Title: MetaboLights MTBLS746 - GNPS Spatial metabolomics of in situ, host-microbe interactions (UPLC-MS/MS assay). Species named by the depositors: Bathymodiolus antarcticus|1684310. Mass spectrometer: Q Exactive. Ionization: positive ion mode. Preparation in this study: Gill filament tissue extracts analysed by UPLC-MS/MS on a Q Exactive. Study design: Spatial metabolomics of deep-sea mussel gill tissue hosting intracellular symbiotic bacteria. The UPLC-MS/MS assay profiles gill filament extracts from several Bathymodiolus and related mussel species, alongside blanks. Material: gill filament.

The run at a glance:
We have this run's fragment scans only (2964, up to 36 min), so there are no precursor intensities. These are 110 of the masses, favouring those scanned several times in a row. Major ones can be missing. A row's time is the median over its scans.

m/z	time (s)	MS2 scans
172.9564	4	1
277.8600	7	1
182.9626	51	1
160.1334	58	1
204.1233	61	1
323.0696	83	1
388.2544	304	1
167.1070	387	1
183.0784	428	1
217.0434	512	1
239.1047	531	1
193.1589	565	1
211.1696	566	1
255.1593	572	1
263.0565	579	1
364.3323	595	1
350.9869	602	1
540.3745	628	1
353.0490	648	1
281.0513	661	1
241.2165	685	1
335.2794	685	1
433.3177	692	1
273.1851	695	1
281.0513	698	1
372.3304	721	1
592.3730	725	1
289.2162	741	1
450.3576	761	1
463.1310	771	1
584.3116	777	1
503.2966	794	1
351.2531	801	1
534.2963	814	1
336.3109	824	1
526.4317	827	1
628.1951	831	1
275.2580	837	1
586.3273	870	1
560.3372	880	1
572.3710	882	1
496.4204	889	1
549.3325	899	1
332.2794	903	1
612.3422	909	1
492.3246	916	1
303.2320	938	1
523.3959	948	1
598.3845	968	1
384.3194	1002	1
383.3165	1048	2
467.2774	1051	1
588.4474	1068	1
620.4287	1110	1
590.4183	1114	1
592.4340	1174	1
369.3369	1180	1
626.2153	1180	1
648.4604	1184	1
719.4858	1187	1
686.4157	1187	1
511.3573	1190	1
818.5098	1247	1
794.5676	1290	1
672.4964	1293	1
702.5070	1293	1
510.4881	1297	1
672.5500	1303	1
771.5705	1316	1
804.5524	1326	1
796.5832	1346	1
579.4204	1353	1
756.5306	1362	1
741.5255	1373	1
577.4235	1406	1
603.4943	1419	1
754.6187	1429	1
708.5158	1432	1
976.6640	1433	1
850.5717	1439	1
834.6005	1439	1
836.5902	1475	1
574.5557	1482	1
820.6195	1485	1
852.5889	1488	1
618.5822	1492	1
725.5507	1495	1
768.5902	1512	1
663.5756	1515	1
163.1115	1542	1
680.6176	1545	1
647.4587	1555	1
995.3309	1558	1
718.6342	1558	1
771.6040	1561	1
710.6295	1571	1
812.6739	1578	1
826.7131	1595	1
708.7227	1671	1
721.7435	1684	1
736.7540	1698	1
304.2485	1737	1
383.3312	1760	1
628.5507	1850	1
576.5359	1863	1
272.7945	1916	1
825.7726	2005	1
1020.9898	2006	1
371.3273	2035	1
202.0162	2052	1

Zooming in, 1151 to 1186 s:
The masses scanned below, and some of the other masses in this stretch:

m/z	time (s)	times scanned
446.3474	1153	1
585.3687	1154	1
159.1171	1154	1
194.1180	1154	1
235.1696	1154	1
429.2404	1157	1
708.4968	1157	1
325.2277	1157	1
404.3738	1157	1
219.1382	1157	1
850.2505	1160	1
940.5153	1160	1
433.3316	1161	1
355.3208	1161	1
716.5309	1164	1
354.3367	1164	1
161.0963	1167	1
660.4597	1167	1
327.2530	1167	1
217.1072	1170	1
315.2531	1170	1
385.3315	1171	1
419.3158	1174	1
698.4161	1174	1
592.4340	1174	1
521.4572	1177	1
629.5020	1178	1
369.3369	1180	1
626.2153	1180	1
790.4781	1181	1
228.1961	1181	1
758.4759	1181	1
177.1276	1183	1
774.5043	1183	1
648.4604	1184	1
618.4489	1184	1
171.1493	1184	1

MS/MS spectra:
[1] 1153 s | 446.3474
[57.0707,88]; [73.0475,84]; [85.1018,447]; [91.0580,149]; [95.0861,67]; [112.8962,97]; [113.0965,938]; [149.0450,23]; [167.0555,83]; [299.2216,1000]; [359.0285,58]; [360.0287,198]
[M+NH4]+ of C24H44O6; best candidate, uncertain: Triheptanoin, CCCCCCC(=O)OCC(COC(=O)CCCCCC)OC(=O)CCCCCC.
Peak formulas, by exact mass: 57.0707 C4H9+ | 85.1018 C6H13+ | 95.0861 C7H11+ | 113.0965 C7H13O+ | 167.0555 C5H11O6+
Ranked candidates for C24H44O6 [M+NH4]+: Triheptanoin, CCCCCCC(=O)OCC(COC(=O)CCCCCC)OC(=O)CCCCCC (0.64) | other (0.36)

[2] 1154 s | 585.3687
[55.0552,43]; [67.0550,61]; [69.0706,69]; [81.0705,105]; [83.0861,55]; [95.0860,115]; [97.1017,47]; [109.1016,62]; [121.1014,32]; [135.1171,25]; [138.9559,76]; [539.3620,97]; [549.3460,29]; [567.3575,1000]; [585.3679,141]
Small ions: 109.1016 C8H13+, 95.0860 C7H11+, 83.0861 C6H11+, 81.0705 C6H9+, 69.0706 C5H9+, 67.0550 C5H7+. Candidate ion formulas, none certain: C30H54N2O7P+ 0.15.

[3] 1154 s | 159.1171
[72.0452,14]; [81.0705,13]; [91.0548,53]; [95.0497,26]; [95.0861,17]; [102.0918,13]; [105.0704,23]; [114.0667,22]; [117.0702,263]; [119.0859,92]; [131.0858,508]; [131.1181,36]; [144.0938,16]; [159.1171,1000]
Ion formula C12H15+; adduct and structure open. Possibly formed in the source.
Peak formulas, by exact mass: 91.0548 C7H7+ (loss of C5H8) | 105.0704 C8H9+ (loss of C4H6) | 117.0702 C9H9+ (loss of C3H6) | 119.0859 C9H11+ (loss of C3H4) | 131.0858 C10H11+ (loss of C2H4) | 159.1171 C12H15+ precursor

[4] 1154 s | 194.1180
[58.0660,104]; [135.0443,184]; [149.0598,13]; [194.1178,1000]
C11H16NO2+; most likely C11H15NO2 as [M+H]+. No structure assigned.
Peak formulas, by exact mass: 58.0660 C3H8N+ | 135.0443 C8H7O2+ (loss of C3H9N) | 149.0598 C9H9O2+ (loss of C2H7N) | 194.1178 C11H16NO2+ precursor
Ranked candidates for C11H15NO2 [M+H]+: 1,3-Benzodioxolylbutanamine, CCC(N)Cc1ccc2c(c1)OCO2 (0.27) | 3-[[ethyl(methyl)amino]methyl]benzoic acid, CCN(C)Cc1cccc(C(=O)O)c1 (0.05) | other (0.68)

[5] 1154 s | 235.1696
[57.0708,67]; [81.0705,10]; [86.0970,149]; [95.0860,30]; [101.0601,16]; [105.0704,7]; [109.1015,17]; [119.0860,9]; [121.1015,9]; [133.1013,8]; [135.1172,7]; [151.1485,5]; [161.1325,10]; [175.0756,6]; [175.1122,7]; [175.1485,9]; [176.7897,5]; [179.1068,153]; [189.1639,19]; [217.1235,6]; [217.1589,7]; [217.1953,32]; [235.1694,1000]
Neutral losses: CH2O2 to 189.1639, C4H8 to 179.1068. Small ions: 133.1013 C10H13+, 121.1015 C9H13+, 119.0860 C9H11+, 109.1015 C8H13+, 101.0601 C5H9O2+, 95.0860 C7H11+, 86.0970 C5H12N+, 81.0705 C6H9+. Often a marker: 86.0970 (leucine or isoleucine immonium); isomers are possible.

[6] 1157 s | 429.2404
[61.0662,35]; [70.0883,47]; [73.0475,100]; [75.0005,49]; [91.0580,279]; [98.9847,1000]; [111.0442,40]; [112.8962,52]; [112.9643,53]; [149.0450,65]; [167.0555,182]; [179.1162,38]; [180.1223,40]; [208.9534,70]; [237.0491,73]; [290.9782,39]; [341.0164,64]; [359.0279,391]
Reads as siloxane background ion.

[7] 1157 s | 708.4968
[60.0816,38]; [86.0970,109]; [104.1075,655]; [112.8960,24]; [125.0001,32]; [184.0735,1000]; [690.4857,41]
ether phosphatidylcholine; PC O-32:6; C40H70NO7P; [M+H]+. Sum composition; the individual chains are not resolved.
Peak formulas, by exact mass: 86.0970 C5H12N+ | 104.1075 C5H14NO+ | 184.0735 C5H15NO4P+

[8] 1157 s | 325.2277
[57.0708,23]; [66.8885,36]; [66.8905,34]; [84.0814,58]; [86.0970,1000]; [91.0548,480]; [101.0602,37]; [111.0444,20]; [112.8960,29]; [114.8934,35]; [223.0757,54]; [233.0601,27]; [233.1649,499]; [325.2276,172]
Ion formula C21H29N2O+; adduct and structure open.
Peak formulas, by exact mass: 84.0814 C5H10N+ | 86.0970 C5H12N+ | 91.0548 C7H7+ | 233.1649 C14H21N2O+ (loss of C7H8) | 325.2276 C21H29N2O+ precursor

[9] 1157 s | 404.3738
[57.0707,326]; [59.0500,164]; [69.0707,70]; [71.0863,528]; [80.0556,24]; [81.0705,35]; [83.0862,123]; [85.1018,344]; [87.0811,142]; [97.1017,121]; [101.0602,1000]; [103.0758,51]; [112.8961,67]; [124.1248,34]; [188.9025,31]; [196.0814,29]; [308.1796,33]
Best ion formula, uncertain: C23H50NO4+.
Peak formulas, by exact mass: 57.0707 C4H9+ | 59.0500 C3H7O+ | 69.0707 C5H9+ | 71.0863 C5H11+ | 83.0862 C6H11+ | 85.1018 C6H13+ | 87.0811 C5H11O+ | 97.1017 C7H13+ | 101.0602 C5H9O2+ | 103.0758 C5H11O2+

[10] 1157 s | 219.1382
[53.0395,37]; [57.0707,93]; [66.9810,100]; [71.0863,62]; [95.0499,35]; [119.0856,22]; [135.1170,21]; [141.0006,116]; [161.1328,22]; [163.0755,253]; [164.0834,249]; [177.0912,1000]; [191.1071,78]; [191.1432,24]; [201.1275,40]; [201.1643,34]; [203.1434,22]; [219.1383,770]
Ion formula C14H19O2+; adduct and structure open.
Peak formulas, by exact mass: 57.0707 C4H9+ | 71.0863 C5H11+ | 163.0755 C10H11O2+ (loss of C4H8) | 164.0834 C10H12O2+• | 177.0912 C11H13O2+ (loss of C3H6) | 191.1071 C12H15O2+ (loss of C2H4) | 201.1275 C14H17O+ (loss of H2O) | 219.1383 C14H19O2+ precursor

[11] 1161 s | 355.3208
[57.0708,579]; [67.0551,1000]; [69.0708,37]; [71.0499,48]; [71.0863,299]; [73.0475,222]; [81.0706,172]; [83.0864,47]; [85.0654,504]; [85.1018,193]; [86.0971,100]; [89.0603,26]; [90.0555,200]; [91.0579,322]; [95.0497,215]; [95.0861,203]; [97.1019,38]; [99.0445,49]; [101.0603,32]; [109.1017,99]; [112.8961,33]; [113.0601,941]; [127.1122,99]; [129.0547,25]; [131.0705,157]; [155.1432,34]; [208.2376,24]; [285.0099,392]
Best ion formula, uncertain: C22H43O3+.
Peak formulas, by exact mass: 57.0708 C4H9+ | 67.0551 C5H7+ | 71.0499 C4H7O+ | 71.0863 C5H11+ | 81.0706 C6H9+ | 83.0864 C6H11+ | 85.0654 C5H9O+ | 85.1018 C6H13+ | 95.0497 C6H7O+ | 95.0861 C7H11+ | 99.0445 C5H7O2+ | 109.1017 C8H13+ | 113.0601 C6H9O2+ | 127.1122 C8H15O+ | 131.0705 C6H11O3+
Ranked candidates for C22H42O3 [M+H]+: hexadecyl 5-hydroxy-2-methylpent-2-enoate, CCCCCCCCCCCCCCCCOC(=O)C(C)=CCCO (0.20) | other (0.80)

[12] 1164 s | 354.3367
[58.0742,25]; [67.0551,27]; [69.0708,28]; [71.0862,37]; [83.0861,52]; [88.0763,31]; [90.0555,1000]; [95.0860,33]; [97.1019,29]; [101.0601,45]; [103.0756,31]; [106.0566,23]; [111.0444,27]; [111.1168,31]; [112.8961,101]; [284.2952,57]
C22H44NO2+; most likely C22H43NO2 as [M+H]+. No structure assigned. Likely class: Carboxylic acids and derivatives.
Peak formulas, by exact mass: 83.0861 C6H11+ | 90.0555 C3H8NO2+ | 101.0601 C5H9O2+ | 284.2952 C18H38NO+ (loss of C4H6O)

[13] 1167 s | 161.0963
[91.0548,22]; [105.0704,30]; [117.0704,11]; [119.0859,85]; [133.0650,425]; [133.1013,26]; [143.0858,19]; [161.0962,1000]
Ion formula C11H13O+; adduct and structure open.
Peak formulas, by exact mass: 91.0548 C7H7+ (loss of C4H6O) | 105.0704 C8H9+ (loss of C3H4O) | 119.0859 C9H11+ (loss of C2H2O) | 133.0650 C9H9O+ (loss of C2H4) | 133.1013 C10H13+ (loss of CO) | 143.0858 C11H11+ (loss of H2O) | 161.0962 C11H13O+ precursor

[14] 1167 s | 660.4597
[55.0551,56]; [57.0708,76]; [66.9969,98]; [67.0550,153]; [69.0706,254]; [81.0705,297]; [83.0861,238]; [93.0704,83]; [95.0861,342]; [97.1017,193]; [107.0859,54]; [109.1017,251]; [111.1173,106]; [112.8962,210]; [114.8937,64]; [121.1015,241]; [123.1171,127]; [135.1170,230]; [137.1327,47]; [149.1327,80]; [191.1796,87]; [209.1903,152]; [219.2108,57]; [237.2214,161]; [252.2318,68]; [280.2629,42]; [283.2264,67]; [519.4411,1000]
Lipid: PE 30:2 (C35H66NO8P, [M+H]+). Only the total of carbons and double bonds is known.
Peak formulas, by exact mass: 55.0551 C4H7+ | 57.0708 C4H9+ | 67.0550 C5H7+ | 69.0706 C5H9+ | 81.0705 C6H9+ | 83.0861 C6H11+ | 93.0704 C7H9+ | 95.0861 C7H11+ | 97.1017 C7H13+ | 107.0859 C8H11+ | 109.1017 C8H13+ | 111.1173 C8H15+ | 121.1015 C9H13+ | 123.1171 C9H15+ | 135.1170 C10H15+ | 137.1327 C10H17+ | 149.1327 C11H17+ | 191.1796 C14H23+ | 209.1903 C14H25O+ | 219.2108 C16H27+ | 237.2214 C16H29O+ | 519.4411 C33H59O4+

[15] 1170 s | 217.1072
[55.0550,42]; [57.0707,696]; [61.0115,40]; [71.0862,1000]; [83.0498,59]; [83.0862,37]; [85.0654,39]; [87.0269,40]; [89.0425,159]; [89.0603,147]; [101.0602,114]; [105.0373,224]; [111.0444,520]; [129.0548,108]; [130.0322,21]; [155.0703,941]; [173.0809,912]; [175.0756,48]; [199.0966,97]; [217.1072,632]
C10H17O5+; most likely C10H16O5 as [M+H]+. No structure assigned.
Peak formulas, by exact mass: 55.0550 C4H7+ | 57.0707 C4H9+ | 71.0862 C5H11+ | 83.0498 C5H7O+ | 89.0603 C4H9O2+ | 101.0602 C5H9O2+ | 111.0444 C6H7O2+ | 129.0548 C6H9O3+ (loss of C4H8O2) | 155.0703 C8H11O3+ (loss of C2H6O2) | 173.0809 C8H13O4+ (loss of C2H4O) | 199.0966 C10H15O4+ (loss of H2O) | 217.1072 C10H17O5+ precursor

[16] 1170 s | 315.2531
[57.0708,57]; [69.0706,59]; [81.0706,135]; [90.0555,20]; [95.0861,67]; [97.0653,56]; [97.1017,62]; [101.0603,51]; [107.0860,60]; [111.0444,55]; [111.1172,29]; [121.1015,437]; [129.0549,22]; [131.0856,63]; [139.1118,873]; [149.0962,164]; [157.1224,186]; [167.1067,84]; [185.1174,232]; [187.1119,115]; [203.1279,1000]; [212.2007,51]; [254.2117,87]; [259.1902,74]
Neutral formula C18H34O4 ([M+H]+); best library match Dibutyl sebacate, SMILES CCCCOC(=O)CCCCCCCCC(=O)OCCCC.
Peak formulas, by exact mass: 57.0708 C4H9+ from *CCCC | 69.0706 C5H9+ | 81.0706 C6H9+ | 95.0861 C7H11+ | 97.0653 C6H9O+ | 97.1017 C7H13+ | 101.0603 C5H9O2+ from *C(=O)OCCCC | 107.0860 C8H11+ | 111.1172 C8H15+ | 121.1015 C9H13+ | 131.0856 C10H11+ | 139.1118 C9H15O+ | 149.0962 C10H13O+ | 157.1224 C9H17O2+ from *CCCCC(=O)OCCCC | 167.1067 C10H15O2+ | 185.1174 C10H17O3+ | 203.1279 C10H19O4+

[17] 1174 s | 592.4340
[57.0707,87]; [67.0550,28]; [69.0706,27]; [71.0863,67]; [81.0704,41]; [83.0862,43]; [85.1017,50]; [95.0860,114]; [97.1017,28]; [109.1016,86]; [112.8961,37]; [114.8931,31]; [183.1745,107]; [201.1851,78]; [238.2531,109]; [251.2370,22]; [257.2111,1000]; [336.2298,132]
Likely the lipid PE O-26:1 (C31H62NO7P, [M+H]+).
Peak formulas, by exact mass: 57.0707 C4H9+ | 71.0863 C5H11+ | 81.0704 C6H9+ | 83.0862 C6H11+ | 85.1017 C6H13+ | 95.0860 C7H11+ | 109.1016 C8H13+ | 183.1745 C12H23O+ | 201.1851 C12H25O2+ | 238.2531 C16H32N+ | 257.2111 C15H29O3+

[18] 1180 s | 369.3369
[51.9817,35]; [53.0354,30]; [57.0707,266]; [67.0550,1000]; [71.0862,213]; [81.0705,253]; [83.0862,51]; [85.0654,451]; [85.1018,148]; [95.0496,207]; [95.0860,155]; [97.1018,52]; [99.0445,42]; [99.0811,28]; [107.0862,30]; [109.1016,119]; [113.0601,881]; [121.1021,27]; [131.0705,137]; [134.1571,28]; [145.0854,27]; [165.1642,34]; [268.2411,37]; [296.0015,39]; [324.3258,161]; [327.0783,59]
C23H45O3+; most likely C23H44O3 as [M+H]+. No structure assigned.
Peak formulas, by exact mass: 57.0707 C4H9+ | 67.0550 C5H7+ | 71.0862 C5H11+ | 81.0705 C6H9+ | 83.0862 C6H11+ | 85.0654 C5H9O+ | 85.1018 C6H13+ | 95.0496 C6H7O+ | 95.0860 C7H11+ | 97.1018 C7H13+ | 99.0445 C5H7O2+ | 109.1016 C8H13+ | 113.0601 C6H9O2+ | 131.0705 C6H11O3+
Ranked candidates for C23H44O3 [M+H]+: heptadecyl 5-hydroxy-2-methylpent-2-enoate, CCCCCCCCCCCCCCCCCOC(=O)C(C)=CCCO (0.08) | heptadecan-9-yl 6-oxohexanoate, CCCCCCCCC(CCCCCCCC)OC(=O)CCCCC=O (0.06) | other (0.86)

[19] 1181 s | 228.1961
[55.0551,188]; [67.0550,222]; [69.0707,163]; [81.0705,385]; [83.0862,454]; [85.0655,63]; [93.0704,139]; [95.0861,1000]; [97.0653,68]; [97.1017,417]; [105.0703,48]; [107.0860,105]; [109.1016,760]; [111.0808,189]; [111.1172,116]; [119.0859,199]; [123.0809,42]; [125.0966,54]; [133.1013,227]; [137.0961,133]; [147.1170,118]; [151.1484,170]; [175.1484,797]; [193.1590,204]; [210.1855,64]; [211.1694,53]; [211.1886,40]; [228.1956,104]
Ion formula C13H26NO2+; adduct and structure open.
Peak formulas, by exact mass: 55.0551 C4H7+ | 67.0550 C5H7+ | 69.0707 C5H9+ | 81.0705 C6H9+ | 83.0862 C6H11+ | 85.0655 C5H9O+ | 93.0704 C7H9+ | 95.0861 C7H11+ | 97.0653 C6H9O+ | 97.1017 C7H13+ | 105.0703 C8H9+ | 107.0860 C8H11+ | 109.1016 C8H13+ | 111.0808 C7H11O+ | 111.1172 C8H15+ | 119.0859 C9H11+ | 123.0809 C8H11O+ | 125.0966 C8H13O+ | 133.1013 C10H13+ | 147.1170 C11H15+ | 151.1484 C11H19+ (loss of C2H7NO2) | 175.1484 C13H19+ (loss of 2 H2O + NH3) | 193.1590 C13H21O+ (loss of H2O + NH3) | 210.1855 C13H24NO+ (loss of H2O) | 211.1694 C13H23O2+ (loss of NH3) | 228.1956 C13H26NO2+ precursor

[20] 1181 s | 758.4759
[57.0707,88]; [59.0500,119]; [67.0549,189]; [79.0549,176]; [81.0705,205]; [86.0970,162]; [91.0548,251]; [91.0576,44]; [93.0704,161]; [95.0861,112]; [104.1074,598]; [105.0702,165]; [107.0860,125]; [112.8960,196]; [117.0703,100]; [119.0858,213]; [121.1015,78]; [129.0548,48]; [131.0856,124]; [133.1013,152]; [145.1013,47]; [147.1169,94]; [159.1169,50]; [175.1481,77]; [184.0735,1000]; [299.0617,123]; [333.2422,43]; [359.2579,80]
Best ion formula, uncertain: C43H69NO8P+. Likely class: Glycerophospholipids.
Peak formulas, by exact mass: 57.0707 C4H9+ | 59.0500 C3H7O+ | 67.0549 C5H7+ | 79.0549 C6H7+ | 81.0705 C6H9+ | 86.0970 C5H12N+ | 91.0548 C7H7+ | 93.0704 C7H9+ | 95.0861 C7H11+ | 104.1074 C5H14NO+ | 105.0702 C8H9+ | 107.0860 C8H11+ | 117.0703 C9H9+ | 119.0858 C9H11+ | 121.1015 C9H13+ | 129.0548 C6H9O3+ | 131.0856 C10H11+ | 133.1013 C10H13+ | 145.1013 C11H13+ | 147.1169 C11H15+ | 159.1169 C12H15+ | 175.1481 C13H19+ | 184.0735 C5H15NO4P+

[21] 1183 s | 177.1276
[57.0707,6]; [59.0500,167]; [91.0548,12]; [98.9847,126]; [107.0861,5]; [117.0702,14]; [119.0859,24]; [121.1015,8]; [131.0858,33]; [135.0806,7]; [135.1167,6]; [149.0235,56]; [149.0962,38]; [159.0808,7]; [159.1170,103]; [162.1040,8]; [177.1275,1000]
Ion formula C12H17O+; adduct and structure open.
Peak formulas, by exact mass: 59.0500 C3H7O+ | 91.0548 C7H7+ (loss of C5H10O) | 117.0702 C9H9+ (loss of C3H8O) | 119.0859 C9H11+ (loss of C3H6O) | 121.1015 C9H13+ (loss of C3H4O) | 131.0858 C10H11+ (loss of C2H6O) | 135.0806 C9H11O+ (loss of C3H6) | 149.0962 C10H13O+ (loss of C2H4) | 159.1170 C12H15+ (loss of H2O) | 177.1275 C12H17O+ precursor

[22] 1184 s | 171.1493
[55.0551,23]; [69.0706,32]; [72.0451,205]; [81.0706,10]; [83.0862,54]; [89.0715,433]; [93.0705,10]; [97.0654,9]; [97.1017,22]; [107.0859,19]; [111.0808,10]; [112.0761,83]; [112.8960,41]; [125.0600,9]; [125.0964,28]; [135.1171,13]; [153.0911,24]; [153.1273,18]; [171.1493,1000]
Tentatively 3-Cyclohexyl-1,1-dimethylurea, CN(C)C(=O)NC1CCCCC1 or a related isomer (C9H18N2O, [M+H]+).
Peak formulas, by exact mass: 55.0551 C4H7+ | 69.0706 C5H9+ | 72.0451 C3H6NO+ (loss of C6H13N) | 83.0862 C6H11+ (loss of C3H8N2O) | 89.0715 C3H9N2O+ (loss of C6H10) | 97.1017 C7H13+ (loss of C2H6N2O) | 107.0859 C8H11+ | 112.0761 C6H10NO+ (loss of C3H9N) | 125.0964 C8H13O+ (loss of CH6N2) | 171.1493 C9H19N2O+ precursor
Ranked candidates for C9H18N2O [M+H]+: 3-Cyclohexyl-1,1-dimethylurea, CN(C)C(=O)NC1CCCCC1 (0.32) | other (0.68)

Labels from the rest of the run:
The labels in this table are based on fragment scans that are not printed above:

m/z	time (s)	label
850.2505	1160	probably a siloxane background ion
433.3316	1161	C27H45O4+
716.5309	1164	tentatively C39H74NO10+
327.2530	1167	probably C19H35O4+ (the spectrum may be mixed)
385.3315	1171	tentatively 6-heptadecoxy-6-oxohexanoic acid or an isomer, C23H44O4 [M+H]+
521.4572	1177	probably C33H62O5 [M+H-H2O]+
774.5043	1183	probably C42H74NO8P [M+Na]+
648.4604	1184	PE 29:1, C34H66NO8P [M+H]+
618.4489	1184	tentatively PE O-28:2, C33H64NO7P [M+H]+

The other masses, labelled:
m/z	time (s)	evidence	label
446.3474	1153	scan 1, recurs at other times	tentatively Triheptanoin, C24H44O6 [M+NH4]+, often an added standard (perhaps background, or a peak's tail)
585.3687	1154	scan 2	no label
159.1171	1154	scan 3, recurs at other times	C12H15+ (perhaps background, or a peak's tail)
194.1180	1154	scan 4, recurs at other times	probably C11H15NO2 [M+H]+ (perhaps background, or a peak's tail)
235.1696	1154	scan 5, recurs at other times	no label (perhaps background, or a peak's tail)
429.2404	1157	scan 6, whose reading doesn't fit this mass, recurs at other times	no label (perhaps background, or a peak's tail)
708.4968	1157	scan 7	PC O-32:6, C40H70NO7P [M+H]+
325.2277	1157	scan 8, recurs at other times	C21H29N2O+ (perhaps background, or a peak's tail)
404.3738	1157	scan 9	tentatively C23H50NO4+
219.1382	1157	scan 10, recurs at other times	C14H19O2+ (perhaps background, or a peak's tail)
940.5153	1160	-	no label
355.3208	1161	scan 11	tentatively C22H43O3+
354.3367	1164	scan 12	probably C22H43NO2 [M+H]+
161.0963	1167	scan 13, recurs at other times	C11H13O+ (perhaps background, or a peak's tail)
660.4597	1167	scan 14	PE 30:2, C35H66NO8P [M+H]+
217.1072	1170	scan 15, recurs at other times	probably C10H16O5 [M+H]+ (perhaps background, or a peak's tail)
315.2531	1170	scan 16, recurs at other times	putatively Dibutyl sebacate, C18H34O4 [M+H]+, usually a lab contaminant (perhaps background, or a peak's tail)
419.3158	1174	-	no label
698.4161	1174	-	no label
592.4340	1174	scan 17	likely PE O-26:1, C31H62NO7P [M+H]+
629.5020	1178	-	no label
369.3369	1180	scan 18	probably C23H44O3 [M+H]+
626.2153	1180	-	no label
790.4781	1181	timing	probably [M+K]+ of the molecule that gives 774.5043 (C42H74NO8P)
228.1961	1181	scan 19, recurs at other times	C13H26NO2+ (perhaps background, or a peak's tail)
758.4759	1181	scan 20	tentatively C43H69NO8P+
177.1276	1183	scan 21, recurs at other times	C12H17O+ (perhaps background, or a peak's tail)
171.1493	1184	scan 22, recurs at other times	tentatively 3-Cyclohexyl-1,1-dimethylurea or an isomer, C9H18N2O [M+H]+ (perhaps background, or a peak's tail)

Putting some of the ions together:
- At 1183 s, 2 masses probably come from one molecule, C42H74NO8P: 774.5043 [M+Na]+ and 790.4781 [M+K]+.